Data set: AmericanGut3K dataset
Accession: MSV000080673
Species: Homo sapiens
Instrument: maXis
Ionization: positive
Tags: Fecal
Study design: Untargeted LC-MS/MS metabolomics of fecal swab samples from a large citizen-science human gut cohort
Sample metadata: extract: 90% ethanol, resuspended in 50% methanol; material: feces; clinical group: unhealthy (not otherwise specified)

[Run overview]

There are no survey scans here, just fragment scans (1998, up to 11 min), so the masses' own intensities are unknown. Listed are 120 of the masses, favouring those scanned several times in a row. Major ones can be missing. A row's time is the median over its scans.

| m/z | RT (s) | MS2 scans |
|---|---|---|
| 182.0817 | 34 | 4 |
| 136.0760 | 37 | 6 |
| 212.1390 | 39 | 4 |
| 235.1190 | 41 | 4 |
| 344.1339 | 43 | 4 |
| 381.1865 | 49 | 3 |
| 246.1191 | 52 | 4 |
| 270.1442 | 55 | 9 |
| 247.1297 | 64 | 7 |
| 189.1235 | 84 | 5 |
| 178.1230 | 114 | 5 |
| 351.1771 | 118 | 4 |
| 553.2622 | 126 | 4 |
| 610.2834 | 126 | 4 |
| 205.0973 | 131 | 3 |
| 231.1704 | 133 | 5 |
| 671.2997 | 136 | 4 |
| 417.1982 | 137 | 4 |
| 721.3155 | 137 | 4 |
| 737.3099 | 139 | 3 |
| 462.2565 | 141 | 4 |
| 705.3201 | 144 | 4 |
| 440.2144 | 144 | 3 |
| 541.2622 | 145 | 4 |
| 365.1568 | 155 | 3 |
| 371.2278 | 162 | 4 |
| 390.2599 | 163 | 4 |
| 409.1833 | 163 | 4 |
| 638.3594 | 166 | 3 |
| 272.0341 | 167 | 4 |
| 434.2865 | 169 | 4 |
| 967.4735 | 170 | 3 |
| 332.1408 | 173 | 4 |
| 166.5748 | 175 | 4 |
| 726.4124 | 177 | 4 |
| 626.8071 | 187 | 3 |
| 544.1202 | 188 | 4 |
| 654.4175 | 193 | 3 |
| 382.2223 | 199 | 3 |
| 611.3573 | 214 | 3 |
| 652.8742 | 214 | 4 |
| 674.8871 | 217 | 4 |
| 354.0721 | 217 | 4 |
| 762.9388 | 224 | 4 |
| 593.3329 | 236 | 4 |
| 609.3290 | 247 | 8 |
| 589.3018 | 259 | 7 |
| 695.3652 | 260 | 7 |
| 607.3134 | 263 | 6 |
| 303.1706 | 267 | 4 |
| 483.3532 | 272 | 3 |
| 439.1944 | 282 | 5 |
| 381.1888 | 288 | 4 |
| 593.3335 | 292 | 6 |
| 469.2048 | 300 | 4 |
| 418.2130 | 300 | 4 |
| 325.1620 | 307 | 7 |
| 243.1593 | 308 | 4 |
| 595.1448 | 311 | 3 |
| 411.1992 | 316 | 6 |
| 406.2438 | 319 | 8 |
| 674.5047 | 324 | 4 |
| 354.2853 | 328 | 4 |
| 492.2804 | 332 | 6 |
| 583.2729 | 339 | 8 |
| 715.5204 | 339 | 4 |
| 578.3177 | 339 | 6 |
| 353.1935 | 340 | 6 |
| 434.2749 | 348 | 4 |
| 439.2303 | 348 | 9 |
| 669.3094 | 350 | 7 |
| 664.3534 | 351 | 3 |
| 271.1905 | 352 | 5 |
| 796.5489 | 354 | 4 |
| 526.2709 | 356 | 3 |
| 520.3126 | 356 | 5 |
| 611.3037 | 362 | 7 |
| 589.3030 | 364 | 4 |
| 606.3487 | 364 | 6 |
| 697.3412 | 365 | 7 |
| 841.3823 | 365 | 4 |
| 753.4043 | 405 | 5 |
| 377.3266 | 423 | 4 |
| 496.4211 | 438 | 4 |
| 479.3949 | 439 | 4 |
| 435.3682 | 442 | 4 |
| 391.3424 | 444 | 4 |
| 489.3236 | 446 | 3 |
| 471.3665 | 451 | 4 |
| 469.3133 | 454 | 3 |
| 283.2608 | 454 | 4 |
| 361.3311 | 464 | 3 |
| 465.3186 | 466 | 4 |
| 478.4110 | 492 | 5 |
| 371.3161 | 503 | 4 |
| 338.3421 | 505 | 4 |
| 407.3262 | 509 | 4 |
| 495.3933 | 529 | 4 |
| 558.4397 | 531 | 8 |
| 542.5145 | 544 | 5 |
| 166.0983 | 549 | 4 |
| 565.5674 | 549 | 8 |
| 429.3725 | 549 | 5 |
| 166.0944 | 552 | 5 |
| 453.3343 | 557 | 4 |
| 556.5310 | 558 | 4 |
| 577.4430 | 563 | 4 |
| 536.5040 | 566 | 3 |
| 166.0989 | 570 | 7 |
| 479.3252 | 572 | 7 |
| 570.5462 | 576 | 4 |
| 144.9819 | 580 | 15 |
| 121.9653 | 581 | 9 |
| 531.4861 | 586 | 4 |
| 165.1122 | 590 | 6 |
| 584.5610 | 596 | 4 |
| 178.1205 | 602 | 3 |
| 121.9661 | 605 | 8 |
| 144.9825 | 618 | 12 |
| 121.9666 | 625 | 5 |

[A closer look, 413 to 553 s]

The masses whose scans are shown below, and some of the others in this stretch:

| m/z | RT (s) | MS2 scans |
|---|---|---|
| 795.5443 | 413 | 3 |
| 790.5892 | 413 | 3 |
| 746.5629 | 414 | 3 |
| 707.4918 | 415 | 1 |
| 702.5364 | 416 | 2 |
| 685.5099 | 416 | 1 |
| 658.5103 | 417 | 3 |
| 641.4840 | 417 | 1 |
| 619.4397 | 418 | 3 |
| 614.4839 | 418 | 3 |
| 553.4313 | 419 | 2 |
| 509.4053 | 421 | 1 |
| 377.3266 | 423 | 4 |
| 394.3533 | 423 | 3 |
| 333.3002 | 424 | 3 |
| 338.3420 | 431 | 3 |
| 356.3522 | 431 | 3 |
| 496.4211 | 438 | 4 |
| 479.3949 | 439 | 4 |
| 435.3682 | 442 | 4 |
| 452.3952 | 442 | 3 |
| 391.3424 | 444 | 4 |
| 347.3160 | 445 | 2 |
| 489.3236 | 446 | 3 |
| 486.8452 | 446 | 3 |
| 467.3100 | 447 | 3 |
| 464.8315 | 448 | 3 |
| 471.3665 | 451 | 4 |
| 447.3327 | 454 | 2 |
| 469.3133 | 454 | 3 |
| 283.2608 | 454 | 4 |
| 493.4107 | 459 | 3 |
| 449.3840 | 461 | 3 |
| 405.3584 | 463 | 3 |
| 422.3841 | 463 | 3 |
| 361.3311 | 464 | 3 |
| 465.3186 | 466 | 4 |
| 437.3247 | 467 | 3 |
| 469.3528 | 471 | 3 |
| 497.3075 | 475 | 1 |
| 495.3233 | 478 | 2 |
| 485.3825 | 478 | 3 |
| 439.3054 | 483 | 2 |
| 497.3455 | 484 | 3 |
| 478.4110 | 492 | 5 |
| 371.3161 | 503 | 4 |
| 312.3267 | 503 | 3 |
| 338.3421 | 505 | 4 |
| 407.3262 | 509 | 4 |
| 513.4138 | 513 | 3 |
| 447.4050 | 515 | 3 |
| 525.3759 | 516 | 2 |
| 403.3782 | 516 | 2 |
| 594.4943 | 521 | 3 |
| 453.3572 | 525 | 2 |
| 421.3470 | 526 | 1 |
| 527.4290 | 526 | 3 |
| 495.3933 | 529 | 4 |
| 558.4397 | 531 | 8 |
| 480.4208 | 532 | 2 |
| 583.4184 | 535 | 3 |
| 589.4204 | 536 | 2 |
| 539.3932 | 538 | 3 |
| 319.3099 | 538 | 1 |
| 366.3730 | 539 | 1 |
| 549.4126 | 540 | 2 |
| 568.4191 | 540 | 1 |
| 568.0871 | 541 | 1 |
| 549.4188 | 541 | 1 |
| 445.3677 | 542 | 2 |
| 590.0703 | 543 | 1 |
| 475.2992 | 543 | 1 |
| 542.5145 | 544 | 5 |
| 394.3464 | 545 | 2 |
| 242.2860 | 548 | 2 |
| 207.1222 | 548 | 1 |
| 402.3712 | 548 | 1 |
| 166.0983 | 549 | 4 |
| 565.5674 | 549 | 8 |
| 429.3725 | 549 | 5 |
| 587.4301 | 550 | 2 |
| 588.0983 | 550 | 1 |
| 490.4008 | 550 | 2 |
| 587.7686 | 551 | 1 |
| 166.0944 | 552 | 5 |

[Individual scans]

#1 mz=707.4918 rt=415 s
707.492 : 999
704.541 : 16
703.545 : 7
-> Best ion formula, uncertain: C35H72NaO12+. Another ion of the same compound would help confirm this.

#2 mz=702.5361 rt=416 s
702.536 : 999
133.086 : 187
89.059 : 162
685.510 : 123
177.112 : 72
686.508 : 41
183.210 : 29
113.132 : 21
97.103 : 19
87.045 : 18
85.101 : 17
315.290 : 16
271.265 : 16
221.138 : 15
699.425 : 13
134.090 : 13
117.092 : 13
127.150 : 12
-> [M+NH4]+ of C35H72O12; a weak lead is CCCCCCCCCCCCCOCCOCCOCCOCCOCCOCCOCCOCCOCCOCCOCCO or something close to it.
Peaks: 85.101 C6H13+; 87.045 C4H7O2+; 89.059 C4H9O2+; 113.132 C8H17+; 117.092 C6H13O2+; 177.112 C8H17O4+; 183.210 C13H27+; 221.138 C10H21O5+; 315.290 C19H39O3+; 685.510 C35H73O12+ loss of NH3; 702.536 precursor
Candidates for C35H72O12 [M+NH4]+, with the chance of each: CCCCCCCCCCCCCOCCOCCOCCOCCOCCOCCOCCOCCOCCOCCOCCO, p=0.41; CC(C)CCCCCCCCCCOCCOCCOCCOCCOCCOCCOCCOCCOCCOCCOCCO, p=0.07; none of these, p=0.52

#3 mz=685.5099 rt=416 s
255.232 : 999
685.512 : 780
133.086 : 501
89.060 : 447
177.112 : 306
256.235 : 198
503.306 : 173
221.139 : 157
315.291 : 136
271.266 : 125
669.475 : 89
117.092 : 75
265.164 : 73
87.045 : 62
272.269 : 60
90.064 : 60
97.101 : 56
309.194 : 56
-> Appears at about the same time as scan 2, and the two masses fit one molecule, C35H72O12, as [M+NH4]+ there and [M+H]+ here. That would make the ion C35H73O12+.
Peaks: 89.060 C4H9O2+; 97.101 C7H13+; 117.092 C6H13O2+; 177.112 C8H17O4+; 221.139 C10H21O5+; 255.232 C16H31O2+; 265.164 C12H25O6+; 315.291 C19H39O3+; 503.306 C22H47O12+; 669.475 C34H69O12+ loss of CH4; 685.512 precursor
Candidates for C35H72O12 [M+H]+, with the chance of each: CCCCCCCCCCCCCOCCOCCOCCOCCOCCOCCOCCOCCOCCOCCOCCO, p=0.32; none of these, p=0.68

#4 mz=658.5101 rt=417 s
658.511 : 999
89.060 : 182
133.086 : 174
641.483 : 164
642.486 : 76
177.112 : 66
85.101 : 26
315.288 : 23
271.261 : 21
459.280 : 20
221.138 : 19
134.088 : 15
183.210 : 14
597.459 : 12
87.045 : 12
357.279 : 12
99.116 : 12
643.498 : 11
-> [M+NH4]+ of C33H68O11; a weak lead is C13-Alcohol-10-ethoxylate, CCCCCCCCCCCCCOCCOCCOCCOCCOCCOCCOCCOCCOCCOCCO or something close to it.
Peaks: 85.101 C6H13+; 87.045 C4H7O2+; 89.060 C4H9O2+; 99.116 C7H15+; 177.112 C8H17O4+; 183.210 C13H27+; 221.138 C10H21O5+; 357.279 C24H37O2+; 459.280 C20H43O11+; 597.459 C31H65O10+ loss of C2H7NO; 641.483 C33H69O11+ loss of NH3; 658.511 precursor
Candidates for C33H68O11 [M+NH4]+, with the chance of each: C13-Alcohol-10-ethoxylate, CCCCCCCCCCCCCOCCOCCOCCOCCOCCOCCOCCOCCOCCOCCO, p=0.40; CC(C)CCCCCCCCCCOCCOCCOCCOCCOCCOCCOCCOCCOCCOCCO, p=0.07; none of these, p=0.53

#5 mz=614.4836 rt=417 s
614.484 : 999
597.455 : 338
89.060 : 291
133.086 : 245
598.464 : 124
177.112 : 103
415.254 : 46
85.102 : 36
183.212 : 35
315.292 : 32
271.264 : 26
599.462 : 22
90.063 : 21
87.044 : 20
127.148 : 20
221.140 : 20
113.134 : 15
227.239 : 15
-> [M+NH4]+ of C31H64O10; a weak lead is CCCCCCCCCCCCCOCCOCCOCCOCCOCCOCCOCCOCCOCCO or something close to it.
Peaks: 85.102 C6H13+; 87.044 C4H7O2+; 89.060 C4H9O2+; 127.148 C9H19+; 177.112 C8H17O4+; 271.264 C17H35O2+; 415.254 C18H39O10+; 597.455 C31H65O10+ loss of NH3; 614.484 precursor
Candidates for C31H64O10 [M+NH4]+, with the chance of each: CCCCCCCCCCCCCOCCOCCOCCOCCOCCOCCOCCOCCOCCO, p=0.37; CC(C)CCCCCCCCCCOCCOCCOCCOCCOCCOCCOCCOCCOCCO, p=0.06; CCCCCCCCCCC(C)COCCOCCOCCOCCOCCOCCOCCOCCOCCO, p=0.04; none of these, p=0.53

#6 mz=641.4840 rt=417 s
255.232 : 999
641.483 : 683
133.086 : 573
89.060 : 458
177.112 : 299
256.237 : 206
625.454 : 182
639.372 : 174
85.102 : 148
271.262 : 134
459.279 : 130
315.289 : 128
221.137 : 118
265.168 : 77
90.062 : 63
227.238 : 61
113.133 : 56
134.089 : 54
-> Comes out with scan 4, and the two masses fit one molecule, C33H68O11, as [M+NH4]+ there and [M+H]+ here. So this ion is probably C33H69O11+.
Peaks: 85.102 C6H13+; 89.060 C4H9O2+; 113.133 C8H17+; 177.112 C8H17O4+; 255.232 C16H31O2+; 271.262 C17H35O2+; 315.289 C19H39O3+; 459.279 C20H43O11+; 625.454 C32H65O11+ loss of CH4; 641.483 precursor
Candidates for C33H68O11 [M+H]+, with the chance of each: C13-Alcohol-10-ethoxylate, CCCCCCCCCCCCCOCCOCCOCCOCCOCCOCCOCCOCCOCCOCCO, p=0.46; none of these, p=0.54

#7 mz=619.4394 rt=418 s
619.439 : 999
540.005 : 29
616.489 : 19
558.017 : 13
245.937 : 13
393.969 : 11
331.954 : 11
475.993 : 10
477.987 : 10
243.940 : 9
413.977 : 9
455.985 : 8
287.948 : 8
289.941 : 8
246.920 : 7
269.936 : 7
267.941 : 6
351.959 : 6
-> Elutes with scan 5, and together they fit one molecule, C31H64O10, as [M+NH4]+ there and [M+Na]+ here. The ion is then C31H64NaO10+.

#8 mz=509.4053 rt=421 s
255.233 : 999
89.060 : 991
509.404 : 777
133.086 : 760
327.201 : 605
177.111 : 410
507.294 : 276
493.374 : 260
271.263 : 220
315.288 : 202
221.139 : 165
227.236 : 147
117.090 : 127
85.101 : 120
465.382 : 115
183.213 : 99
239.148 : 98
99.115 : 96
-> Likely formula C27H56O8 ([M+H]+, ion C27H57O8+). Class: Organooxygen compounds.
Peaks: 85.101 C6H13+; 117.090 C6H13O2+; 227.236 C15H31O+; 239.148 C10H23O6+; 271.263 C17H35O2+; 315.288 C19H39O3+; 327.201 C14H31O8+; 493.374 C26H53O8+ loss of CH4; 509.404 precursor
Candidates for C27H56O8 [M+H]+, with the chance of each: CCCCCCCCCCCCCOCCOCCOCCOCCOCCOCCOCCO, p=0.20; CC(C)CCCCCCCCCCOCCOCCOCCOCCOCCOCCOCCO, p=0.05; none of these, p=0.75

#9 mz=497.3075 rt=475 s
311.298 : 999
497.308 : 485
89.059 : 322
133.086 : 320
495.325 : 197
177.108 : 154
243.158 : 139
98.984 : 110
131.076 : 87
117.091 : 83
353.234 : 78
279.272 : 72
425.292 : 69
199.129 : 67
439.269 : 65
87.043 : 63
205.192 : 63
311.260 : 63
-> Fragments with one fitting formula: 117.091 C6H13O2+.

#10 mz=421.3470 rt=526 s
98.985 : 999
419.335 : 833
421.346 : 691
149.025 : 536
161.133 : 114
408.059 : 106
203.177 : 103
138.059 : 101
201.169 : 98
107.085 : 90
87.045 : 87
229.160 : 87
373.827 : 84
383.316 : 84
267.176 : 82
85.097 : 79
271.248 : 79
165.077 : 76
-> Fragments with one fitting formula: 161.133 C12H17+, 107.085 C8H11+.

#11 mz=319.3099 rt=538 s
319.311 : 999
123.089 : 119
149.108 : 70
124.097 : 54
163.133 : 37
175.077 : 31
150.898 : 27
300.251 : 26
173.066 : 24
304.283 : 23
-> Best ion formula, uncertain: C21H39N2+. This scan alone may not settle the call.

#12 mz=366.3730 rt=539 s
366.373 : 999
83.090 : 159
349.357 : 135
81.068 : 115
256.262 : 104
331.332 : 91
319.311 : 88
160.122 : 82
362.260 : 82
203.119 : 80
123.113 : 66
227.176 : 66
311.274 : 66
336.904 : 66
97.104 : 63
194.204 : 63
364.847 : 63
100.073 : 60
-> Composition C24H48NO+; not identified further. This scan alone may not settle the call.

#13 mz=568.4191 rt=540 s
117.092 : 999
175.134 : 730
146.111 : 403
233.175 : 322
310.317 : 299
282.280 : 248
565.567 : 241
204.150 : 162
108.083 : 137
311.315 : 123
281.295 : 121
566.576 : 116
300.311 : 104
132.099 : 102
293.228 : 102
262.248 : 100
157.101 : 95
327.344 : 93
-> Best ion formula, uncertain: C32H58NO7+. This scan alone may not settle the call.

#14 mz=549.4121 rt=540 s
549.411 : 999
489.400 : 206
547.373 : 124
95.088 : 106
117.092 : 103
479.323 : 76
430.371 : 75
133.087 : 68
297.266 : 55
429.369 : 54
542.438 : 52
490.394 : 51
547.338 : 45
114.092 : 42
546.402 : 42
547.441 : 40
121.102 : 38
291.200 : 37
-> Fragments with one fitting formula: 114.092 C6H12NO+.

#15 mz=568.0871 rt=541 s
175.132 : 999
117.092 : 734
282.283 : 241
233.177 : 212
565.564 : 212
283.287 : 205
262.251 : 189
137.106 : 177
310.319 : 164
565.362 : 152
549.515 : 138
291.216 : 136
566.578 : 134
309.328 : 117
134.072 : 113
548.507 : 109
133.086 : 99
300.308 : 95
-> Unassigned.

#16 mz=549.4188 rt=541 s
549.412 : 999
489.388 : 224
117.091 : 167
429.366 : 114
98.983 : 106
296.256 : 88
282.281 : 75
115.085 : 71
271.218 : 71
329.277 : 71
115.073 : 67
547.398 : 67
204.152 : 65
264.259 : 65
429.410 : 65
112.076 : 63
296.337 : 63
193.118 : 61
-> Fragments with one fitting formula: 117.091 C6H13O2+, 112.076 C6H10NO+.

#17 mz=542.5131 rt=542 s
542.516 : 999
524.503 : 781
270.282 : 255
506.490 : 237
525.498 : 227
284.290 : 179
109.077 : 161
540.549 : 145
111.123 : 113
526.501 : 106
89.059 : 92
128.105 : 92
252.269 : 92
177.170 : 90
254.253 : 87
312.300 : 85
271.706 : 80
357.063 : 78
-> Composition C33H68NO4+; not identified further. This scan alone may not settle the call.

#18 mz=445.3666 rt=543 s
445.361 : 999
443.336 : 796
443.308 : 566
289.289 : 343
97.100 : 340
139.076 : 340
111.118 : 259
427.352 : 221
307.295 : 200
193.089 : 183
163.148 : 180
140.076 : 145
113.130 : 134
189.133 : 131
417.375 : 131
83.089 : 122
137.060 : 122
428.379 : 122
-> Fragments with one fitting formula: 163.148 C12H19+, 137.060 C8H9O2+, 97.100 C7H13+.

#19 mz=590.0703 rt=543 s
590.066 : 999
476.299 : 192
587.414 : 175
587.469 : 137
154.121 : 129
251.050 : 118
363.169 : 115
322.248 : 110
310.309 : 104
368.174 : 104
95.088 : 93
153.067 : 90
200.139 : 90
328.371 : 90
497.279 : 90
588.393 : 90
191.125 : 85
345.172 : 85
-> Likely inorganic or metal-containing ion. This scan alone may not settle the call.

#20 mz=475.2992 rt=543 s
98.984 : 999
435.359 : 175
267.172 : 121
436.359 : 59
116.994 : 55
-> Best ion formula, uncertain: C28H44O4P+. This scan alone may not settle the call.
Peaks: 98.984 H4O4P+; 267.172 C12H28O4P+

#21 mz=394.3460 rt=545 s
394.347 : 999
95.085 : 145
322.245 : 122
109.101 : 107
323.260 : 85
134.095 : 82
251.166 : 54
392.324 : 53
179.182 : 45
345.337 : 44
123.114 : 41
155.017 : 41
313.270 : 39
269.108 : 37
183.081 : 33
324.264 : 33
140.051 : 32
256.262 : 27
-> Composition C28H44N+; not identified further. This scan alone may not settle the call.

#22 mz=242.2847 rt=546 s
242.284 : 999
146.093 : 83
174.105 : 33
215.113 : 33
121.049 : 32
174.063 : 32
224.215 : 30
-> Best ion formula, uncertain: C16H36N+.

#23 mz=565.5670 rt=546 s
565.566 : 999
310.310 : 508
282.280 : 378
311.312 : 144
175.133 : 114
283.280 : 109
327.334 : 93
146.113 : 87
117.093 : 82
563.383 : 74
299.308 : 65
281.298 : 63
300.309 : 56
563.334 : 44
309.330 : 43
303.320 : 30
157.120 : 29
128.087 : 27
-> Composition C36H73N2O2+; not identified further. This scan alone may not settle the call.

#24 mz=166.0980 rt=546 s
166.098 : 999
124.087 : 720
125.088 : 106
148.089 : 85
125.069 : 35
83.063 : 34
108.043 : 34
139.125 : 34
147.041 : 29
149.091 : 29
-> Likely formula C8H11N3O ([M+H]+, ion C8H12N3O+). This scan alone may not settle the call.
Peaks: 124.087 C6H10N3+ loss of C2H2O; 166.098 precursor

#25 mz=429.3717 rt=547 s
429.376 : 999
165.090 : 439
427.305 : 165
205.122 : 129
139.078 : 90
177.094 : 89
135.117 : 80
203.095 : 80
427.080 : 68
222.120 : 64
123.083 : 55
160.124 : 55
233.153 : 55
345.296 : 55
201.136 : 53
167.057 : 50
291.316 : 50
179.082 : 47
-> Fragments with one fitting formula: 135.117 C10H15+.

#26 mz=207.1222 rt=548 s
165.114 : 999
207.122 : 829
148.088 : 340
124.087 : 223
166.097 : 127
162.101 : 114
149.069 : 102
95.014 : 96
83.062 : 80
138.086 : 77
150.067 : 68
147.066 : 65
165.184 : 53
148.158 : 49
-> Neutral losses: CH3NO to 162.101. Fragments with one fitting formula: 166.097 C8H12N3O+, 147.066 C7H7N4+, 124.087 C6H10N3+.

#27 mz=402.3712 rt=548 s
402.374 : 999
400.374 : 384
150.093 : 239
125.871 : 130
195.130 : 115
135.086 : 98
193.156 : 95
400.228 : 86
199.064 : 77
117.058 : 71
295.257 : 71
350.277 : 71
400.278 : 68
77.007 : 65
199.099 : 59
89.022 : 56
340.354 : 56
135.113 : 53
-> Best ion formula, uncertain: C27H48NO+. This scan alone may not settle the call.

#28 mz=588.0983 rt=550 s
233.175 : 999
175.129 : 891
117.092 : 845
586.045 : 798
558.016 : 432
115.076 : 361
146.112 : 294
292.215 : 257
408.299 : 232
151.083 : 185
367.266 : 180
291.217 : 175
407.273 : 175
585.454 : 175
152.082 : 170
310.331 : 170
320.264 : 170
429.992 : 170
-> Fragments with one fitting formula: 115.076 C6H11O2+.

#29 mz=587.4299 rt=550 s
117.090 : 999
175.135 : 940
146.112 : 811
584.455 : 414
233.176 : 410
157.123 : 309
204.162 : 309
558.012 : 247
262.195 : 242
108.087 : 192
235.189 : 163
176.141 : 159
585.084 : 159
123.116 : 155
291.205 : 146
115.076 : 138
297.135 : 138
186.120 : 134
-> Best ion formula, uncertain: C36H59O6+. This scan alone may not settle the call.

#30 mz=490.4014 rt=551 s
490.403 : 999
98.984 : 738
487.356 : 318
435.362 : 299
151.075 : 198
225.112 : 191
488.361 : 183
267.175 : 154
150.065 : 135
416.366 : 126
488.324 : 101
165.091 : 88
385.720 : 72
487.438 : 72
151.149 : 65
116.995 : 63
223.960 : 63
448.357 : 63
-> Best ion formula, uncertain: C27H57NO4P+.

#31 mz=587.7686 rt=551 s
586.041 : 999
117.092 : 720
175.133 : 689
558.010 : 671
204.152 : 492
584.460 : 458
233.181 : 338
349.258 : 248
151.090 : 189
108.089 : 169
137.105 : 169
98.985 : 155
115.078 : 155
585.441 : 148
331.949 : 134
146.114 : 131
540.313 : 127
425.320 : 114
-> Not annotated.

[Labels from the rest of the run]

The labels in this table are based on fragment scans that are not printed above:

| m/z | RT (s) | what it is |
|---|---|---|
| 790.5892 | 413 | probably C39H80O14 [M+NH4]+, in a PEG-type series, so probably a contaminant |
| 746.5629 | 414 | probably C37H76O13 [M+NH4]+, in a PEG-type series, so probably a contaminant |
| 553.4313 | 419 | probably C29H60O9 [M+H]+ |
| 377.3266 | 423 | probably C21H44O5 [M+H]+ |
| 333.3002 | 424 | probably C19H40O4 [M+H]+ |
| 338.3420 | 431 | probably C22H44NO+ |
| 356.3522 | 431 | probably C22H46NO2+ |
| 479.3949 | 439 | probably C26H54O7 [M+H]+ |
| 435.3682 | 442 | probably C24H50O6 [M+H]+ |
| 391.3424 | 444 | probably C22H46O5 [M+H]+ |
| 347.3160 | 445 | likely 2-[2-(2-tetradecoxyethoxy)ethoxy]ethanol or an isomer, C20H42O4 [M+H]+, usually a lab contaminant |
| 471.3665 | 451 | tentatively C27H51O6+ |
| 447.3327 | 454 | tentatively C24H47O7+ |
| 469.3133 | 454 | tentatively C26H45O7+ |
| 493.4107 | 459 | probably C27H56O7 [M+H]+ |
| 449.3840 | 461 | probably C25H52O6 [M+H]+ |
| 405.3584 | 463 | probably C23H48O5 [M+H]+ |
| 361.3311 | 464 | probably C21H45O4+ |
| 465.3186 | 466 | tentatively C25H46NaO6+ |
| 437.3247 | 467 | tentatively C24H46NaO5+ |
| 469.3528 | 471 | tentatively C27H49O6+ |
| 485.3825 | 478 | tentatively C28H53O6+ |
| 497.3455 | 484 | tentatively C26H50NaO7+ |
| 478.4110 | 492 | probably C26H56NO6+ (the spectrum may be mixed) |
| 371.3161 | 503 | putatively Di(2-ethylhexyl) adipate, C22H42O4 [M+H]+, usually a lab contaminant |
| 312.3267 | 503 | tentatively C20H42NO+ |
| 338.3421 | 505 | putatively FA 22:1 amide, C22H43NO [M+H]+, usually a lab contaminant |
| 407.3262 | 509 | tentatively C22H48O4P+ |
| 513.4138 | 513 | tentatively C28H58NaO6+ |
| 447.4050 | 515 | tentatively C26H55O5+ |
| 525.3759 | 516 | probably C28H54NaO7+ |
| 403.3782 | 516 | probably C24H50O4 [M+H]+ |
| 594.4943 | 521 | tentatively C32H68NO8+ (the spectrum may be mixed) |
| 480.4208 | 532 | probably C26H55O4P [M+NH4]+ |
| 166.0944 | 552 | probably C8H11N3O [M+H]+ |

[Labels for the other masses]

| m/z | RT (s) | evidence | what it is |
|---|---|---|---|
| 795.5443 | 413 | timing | probably [M+Na]+ of the molecule that gives 790.5892 (C39H80O14), in a PEG-type series, so probably a contaminant |
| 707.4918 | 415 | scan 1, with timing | probably [M+Na]+ of the molecule that gives 702.5364 (C35H72O12), usually a lab contaminant |
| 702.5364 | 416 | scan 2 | tentatively CCCCCCCCCCCCCOCCOCCOCCOCCOCCOCCOCCOCCOCCOCCOCCO or an isomer, C35H72O12 [M+NH4]+, usually a lab contaminant |
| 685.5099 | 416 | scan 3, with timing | probably [M+H]+ of the molecule that gives 702.5364 (C35H72O12), usually a lab contaminant |
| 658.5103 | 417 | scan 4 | tentatively C13-Alcohol-10-ethoxylate or an isomer, C33H68O11 [M+NH4]+, usually a lab contaminant |
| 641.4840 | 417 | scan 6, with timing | probably [M+H]+ of the molecule that gives 658.5103 (tentatively C13-Alcohol-10-ethoxylate or an isomer), usually a lab contaminant |
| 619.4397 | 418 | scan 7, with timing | probably [M+Na]+ of the molecule that gives 614.4839 (tentatively CCCCCCCCCCCCCOCCOCCOCCOCCOCCOCCOCCOCCOCCO or an isomer), usually a lab contaminant |
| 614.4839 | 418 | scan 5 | tentatively CCCCCCCCCCCCCOCCOCCOCCOCCOCCOCCOCCOCCOCCO or an isomer, C31H64O10 [M+NH4]+, usually a lab contaminant |
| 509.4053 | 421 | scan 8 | probably C27H56O8 [M+H]+ |
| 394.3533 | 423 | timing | probably [M+NH4]+ of the molecule that gives 377.3266 (C21H44O5) |
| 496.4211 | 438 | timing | probably [M+NH4]+ of the molecule that gives 479.3949 (C26H54O7) |
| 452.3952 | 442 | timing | probably [M+NH4]+ of the molecule that gives 435.3682 (C24H50O6) |
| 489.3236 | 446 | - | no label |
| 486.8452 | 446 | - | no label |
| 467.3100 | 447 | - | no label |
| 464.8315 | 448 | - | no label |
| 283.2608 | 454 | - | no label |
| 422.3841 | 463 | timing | probably [M+NH4]+ of the molecule that gives 405.3584 (C23H48O5) |
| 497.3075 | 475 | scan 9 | no label |
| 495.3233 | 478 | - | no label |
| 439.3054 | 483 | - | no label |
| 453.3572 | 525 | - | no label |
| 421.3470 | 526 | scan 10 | no label |
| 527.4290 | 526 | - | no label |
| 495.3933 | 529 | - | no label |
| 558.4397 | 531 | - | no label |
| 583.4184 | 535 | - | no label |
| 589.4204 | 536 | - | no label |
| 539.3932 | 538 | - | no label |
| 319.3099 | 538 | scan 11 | tentatively C21H39N2+ |
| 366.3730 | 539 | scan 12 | probably C24H48NO+ |
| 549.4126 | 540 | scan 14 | no label |
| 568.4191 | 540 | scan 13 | tentatively C32H58NO7+ |
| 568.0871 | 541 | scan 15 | no label |
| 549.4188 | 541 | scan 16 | no label |
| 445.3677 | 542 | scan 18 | no label |
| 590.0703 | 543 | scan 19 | probably an inorganic or metal-containing ion |
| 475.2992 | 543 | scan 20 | tentatively C28H44O4P+ |
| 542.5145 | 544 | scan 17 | probably C33H68NO4+ |
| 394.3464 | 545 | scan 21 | probably C28H44N+ |
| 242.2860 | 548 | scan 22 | tentatively C16H36N+ |
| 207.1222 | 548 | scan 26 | no label |
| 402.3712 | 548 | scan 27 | tentatively C27H48NO+ |
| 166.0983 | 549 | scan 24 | probably C8H11N3O [M+H]+ |
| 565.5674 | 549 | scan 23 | probably C36H73N2O2+ |
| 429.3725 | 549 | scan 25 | no label |
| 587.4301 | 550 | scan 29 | tentatively C36H59O6+ |
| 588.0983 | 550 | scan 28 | no label |
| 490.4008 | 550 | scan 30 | tentatively C27H57NO4P+ |
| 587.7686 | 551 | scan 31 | no label |

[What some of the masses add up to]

- At 413 s, 2 masses probably come from one molecule, C39H80O14, in a PEG-type series, so probably a contaminant: 790.5892 [M+NH4]+ and 795.5443 [M+Na]+.
- At 416 s, 3 masses probably come from one molecule, tentatively CCCCCCCCCCCCCOCCOCCOCCOCCOCCOCCOCCOCCOCCOCCOCCO or an isomer (C35H72O12), usually a lab contaminant: 702.5364 [M+NH4]+, 685.5099 [M+H]+ and 707.4918 [M+Na]+.
- At 417 s, 2 masses probably come from one molecule, tentatively C13-Alcohol-10-ethoxylate or an isomer (C33H68O11), usually a lab contaminant: 658.5103 [M+NH4]+ and 641.4840 [M+H]+.
- At 418 s, 2 masses probably come from one molecule, tentatively CCCCCCCCCCCCCOCCOCCOCCOCCOCCOCCOCCOCCOCCO or an isomer (C31H64O10), usually a lab contaminant: 614.4839 [M+NH4]+ and 619.4397 [M+Na]+.
- At 423 s, 2 masses probably come from one molecule, C21H44O5: 377.3266 [M+H]+ and 394.3533 [M+NH4]+.
- At 439 s, 2 masses probably come from one molecule, C26H54O7: 479.3949 [M+H]+ and 496.4211 [M+NH4]+.
- At 442 s, 2 masses probably come from one molecule, C24H50O6: 435.3682 [M+H]+ and 452.3952 [M+NH4]+.
- At 463 s, 2 masses probably come from one molecule, C23H48O5: 405.3584 [M+H]+ and 422.3841 [M+NH4]+.